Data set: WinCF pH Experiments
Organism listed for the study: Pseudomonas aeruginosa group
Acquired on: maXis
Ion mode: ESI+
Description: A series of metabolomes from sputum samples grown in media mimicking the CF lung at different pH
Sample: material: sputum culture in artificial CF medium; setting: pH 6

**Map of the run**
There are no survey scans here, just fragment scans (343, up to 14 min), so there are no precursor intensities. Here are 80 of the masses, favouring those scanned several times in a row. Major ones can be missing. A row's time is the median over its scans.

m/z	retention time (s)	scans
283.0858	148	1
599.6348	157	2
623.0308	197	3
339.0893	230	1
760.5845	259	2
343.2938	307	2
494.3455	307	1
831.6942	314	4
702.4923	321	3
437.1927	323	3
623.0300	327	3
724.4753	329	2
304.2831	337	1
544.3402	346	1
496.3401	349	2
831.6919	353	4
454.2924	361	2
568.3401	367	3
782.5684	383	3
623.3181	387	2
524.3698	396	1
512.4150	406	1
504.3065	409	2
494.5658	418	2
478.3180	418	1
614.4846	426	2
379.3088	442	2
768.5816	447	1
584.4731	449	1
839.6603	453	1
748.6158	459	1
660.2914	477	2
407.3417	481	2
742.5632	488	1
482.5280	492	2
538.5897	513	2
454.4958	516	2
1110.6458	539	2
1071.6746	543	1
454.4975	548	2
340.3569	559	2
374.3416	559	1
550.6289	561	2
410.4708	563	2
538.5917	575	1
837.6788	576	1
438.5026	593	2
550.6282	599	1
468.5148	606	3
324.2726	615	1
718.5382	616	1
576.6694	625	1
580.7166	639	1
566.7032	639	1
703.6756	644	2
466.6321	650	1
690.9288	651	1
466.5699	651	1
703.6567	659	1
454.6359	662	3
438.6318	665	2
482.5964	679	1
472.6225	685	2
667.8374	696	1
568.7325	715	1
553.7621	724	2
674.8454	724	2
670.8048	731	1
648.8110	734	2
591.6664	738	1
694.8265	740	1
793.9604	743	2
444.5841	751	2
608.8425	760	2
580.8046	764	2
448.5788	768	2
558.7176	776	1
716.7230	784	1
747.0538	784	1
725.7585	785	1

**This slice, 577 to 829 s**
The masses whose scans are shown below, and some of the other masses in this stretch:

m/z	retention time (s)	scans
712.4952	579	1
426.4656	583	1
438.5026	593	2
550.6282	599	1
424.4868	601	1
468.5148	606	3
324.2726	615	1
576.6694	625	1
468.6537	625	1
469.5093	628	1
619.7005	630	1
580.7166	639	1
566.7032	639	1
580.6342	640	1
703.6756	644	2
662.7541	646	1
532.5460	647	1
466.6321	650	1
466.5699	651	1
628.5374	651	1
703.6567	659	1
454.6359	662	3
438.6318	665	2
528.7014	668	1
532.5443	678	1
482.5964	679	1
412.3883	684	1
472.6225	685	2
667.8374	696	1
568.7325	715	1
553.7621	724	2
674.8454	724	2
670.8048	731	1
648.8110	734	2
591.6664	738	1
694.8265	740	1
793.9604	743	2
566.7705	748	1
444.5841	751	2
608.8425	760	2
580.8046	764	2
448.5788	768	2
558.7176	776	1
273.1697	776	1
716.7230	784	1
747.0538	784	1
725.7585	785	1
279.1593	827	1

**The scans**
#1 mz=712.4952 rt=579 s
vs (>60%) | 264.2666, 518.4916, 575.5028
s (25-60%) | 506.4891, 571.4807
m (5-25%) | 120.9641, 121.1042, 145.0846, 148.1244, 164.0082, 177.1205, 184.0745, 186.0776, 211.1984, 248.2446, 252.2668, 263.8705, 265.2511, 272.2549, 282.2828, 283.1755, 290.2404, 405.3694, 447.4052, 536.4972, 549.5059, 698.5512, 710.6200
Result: Tentative composition C39H71NO8P+. A better scan would help confirm this.
Fragment ions:
  m/z 575.5028 C37H67O4+ (C2H4NO4P lost)
  m/z 518.4916 C34H64NO2+ (C5H7O6P lost)
  m/z 447.4052 C26H55O5+
  m/z 265.2511 C18H33O+
  m/z 264.2666 C18H34N+
  m/z 252.2668 C17H34N+

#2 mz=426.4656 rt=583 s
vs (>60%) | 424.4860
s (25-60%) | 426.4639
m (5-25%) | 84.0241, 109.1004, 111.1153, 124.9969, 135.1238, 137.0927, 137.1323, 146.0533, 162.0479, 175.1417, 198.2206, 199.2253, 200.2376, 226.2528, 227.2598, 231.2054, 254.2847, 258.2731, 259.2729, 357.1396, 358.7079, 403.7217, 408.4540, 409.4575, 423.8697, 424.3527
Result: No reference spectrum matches. No confident formula. Precursor loses H2O to 408.4540. Fragments with one fitting formula: 137.1323 C10H17+, 109.1004 C8H13+.

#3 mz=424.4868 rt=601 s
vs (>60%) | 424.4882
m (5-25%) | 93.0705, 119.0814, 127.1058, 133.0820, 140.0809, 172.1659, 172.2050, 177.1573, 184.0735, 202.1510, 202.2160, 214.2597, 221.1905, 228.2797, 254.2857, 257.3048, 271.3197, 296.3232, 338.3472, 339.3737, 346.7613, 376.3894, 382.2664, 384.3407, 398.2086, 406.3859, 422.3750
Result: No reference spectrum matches. No confident formula. Fragments with one fitting formula: 172.2050 C11H26N+, 140.0809 C6H10N3O+, 93.0705 C7H9+.

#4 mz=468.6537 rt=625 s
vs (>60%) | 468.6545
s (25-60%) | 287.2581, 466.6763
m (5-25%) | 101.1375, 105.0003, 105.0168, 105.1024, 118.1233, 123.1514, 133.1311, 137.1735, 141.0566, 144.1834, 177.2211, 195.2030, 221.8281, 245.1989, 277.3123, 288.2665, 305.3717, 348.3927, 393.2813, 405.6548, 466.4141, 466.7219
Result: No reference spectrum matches. No confident formula. Fragments with one fitting formula: 118.1233 C6H16NO+, 105.1024 C4H13N2O+.

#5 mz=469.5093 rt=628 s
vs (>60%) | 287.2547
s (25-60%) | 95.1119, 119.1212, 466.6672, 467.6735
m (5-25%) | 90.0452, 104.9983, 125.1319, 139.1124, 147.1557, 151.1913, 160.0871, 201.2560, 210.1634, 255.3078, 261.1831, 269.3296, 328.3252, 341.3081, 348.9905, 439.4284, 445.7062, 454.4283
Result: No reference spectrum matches. No confident formula. Fragments with one fitting formula: 139.1124 C9H15O+, 125.1319 C9H17+.

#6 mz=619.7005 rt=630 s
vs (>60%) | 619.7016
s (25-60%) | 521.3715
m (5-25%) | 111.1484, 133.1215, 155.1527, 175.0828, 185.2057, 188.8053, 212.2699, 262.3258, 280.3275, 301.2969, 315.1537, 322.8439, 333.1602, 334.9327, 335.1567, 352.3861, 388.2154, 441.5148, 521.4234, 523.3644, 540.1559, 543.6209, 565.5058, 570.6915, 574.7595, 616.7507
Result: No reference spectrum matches. No confident formula. Fragments with one fitting formula: 133.1215 C7H17O2+.

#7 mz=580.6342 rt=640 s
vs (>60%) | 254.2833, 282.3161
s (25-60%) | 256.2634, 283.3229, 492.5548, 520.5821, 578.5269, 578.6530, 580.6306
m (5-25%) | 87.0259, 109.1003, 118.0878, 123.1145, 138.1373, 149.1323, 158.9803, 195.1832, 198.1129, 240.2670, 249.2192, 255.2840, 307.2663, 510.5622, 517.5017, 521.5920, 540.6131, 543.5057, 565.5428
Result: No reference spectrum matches. No confident formula. Fragments with one fitting formula: 149.1323 C11H17+, 109.1003 C8H13+.

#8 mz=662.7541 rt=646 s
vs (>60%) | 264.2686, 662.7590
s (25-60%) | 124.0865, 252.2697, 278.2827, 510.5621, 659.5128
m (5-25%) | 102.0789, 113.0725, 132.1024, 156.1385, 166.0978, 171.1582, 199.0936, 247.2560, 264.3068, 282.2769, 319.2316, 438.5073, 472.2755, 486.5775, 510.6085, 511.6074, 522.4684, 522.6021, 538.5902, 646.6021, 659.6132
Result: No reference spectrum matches. No confident formula. Fragments with one fitting formula: 156.1385 C9H18NO+, 132.1024 C6H14NO2+, 124.0865 C6H10N3+.

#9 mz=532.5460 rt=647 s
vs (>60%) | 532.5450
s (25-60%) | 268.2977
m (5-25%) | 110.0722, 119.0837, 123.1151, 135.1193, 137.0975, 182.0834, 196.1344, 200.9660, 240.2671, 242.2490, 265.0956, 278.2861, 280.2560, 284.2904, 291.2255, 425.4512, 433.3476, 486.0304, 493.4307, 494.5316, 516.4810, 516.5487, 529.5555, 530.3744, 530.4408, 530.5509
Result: Tentative composition C36H70NO+. Much of the strong signal is not assigned to this ion.

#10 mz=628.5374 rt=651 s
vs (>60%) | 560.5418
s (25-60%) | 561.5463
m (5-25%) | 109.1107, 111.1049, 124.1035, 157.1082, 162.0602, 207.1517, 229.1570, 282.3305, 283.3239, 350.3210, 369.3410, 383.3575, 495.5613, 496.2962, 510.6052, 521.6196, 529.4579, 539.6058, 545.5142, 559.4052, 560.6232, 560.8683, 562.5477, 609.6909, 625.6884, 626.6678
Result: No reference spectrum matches. No confident formula.

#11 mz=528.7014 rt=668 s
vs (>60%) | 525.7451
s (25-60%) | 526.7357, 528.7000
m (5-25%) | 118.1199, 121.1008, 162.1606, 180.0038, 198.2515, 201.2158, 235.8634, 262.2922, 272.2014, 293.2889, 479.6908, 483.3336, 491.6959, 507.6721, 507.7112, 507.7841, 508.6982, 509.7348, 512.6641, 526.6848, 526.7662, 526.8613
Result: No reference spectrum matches. No confident formula. Fragments with one fitting formula: 162.1606 C7H20N3O+, 121.1008 C9H13+.

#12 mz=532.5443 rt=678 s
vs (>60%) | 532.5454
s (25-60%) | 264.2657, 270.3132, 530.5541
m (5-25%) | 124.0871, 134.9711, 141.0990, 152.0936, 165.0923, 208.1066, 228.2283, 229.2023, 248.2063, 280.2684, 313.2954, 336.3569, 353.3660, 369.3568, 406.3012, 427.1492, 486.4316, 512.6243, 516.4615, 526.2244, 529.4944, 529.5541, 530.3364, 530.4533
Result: Tentative composition C36H70NO+. A better scan would help confirm this. Much of the strong signal is not assigned to this ion.

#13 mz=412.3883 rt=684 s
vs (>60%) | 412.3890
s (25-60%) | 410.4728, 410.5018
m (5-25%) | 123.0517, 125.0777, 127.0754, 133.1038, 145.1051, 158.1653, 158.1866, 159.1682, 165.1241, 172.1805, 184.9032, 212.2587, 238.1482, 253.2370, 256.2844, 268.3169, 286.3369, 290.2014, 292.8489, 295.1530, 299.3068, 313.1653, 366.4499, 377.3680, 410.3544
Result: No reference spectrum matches. No confident formula. Fragments with one fitting formula: 172.1805 C9H22N3+, 158.1653 C8H20N3+.

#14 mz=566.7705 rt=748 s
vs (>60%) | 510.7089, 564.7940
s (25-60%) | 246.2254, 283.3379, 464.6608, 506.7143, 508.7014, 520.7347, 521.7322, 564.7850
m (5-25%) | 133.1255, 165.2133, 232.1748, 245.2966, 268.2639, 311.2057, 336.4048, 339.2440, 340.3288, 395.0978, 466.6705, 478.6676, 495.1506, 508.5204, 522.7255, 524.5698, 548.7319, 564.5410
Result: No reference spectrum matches. No confident formula. Precursor loses C4H8 to 510.7089.

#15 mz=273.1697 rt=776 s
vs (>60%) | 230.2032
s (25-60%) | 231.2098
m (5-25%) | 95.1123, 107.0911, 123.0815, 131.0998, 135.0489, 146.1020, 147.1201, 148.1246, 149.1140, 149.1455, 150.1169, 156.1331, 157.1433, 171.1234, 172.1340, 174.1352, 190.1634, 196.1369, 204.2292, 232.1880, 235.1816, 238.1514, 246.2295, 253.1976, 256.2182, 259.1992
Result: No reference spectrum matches. No confident formula. Fragments with one fitting formula: 171.1234 C7H15N4O+.

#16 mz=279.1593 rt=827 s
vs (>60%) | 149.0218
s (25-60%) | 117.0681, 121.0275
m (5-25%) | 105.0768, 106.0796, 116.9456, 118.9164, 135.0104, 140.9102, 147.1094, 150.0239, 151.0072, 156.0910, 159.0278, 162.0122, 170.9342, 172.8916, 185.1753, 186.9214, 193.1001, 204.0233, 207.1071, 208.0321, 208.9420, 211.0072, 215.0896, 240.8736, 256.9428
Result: Likely formula C16H22O4 ([M+H]+, ion C16H23O4+). Much of the strong signal is not assigned to this ion.

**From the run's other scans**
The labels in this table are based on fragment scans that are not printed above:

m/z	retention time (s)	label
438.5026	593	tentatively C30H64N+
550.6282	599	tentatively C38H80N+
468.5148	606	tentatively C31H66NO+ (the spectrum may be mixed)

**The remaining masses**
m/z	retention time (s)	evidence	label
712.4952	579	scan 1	tentatively C39H71NO8P+
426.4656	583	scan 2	no label
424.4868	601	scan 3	no label
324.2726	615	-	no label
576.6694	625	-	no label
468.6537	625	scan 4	no label
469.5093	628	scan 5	no label
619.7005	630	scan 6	no label
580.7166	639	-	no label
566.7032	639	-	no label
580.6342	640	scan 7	no label
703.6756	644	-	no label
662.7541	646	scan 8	no label
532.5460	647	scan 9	tentatively C36H70NO+ (the spectrum may be mixed)
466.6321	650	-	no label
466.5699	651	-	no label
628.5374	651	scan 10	no label
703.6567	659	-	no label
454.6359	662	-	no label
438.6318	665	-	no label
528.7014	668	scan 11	no label
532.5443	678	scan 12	tentatively C36H70NO+ (the spectrum may be mixed)
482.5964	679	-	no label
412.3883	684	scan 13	no label
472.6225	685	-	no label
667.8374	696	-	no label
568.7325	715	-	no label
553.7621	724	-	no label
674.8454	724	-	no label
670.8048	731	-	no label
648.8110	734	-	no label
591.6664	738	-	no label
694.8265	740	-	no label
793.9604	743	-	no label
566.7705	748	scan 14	no label
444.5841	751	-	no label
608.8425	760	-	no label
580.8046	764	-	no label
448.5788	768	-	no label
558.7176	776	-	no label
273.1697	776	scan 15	no label
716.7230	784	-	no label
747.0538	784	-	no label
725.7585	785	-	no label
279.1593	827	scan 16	probably C16H22O4 [M+H]+ (the spectrum may be mixed)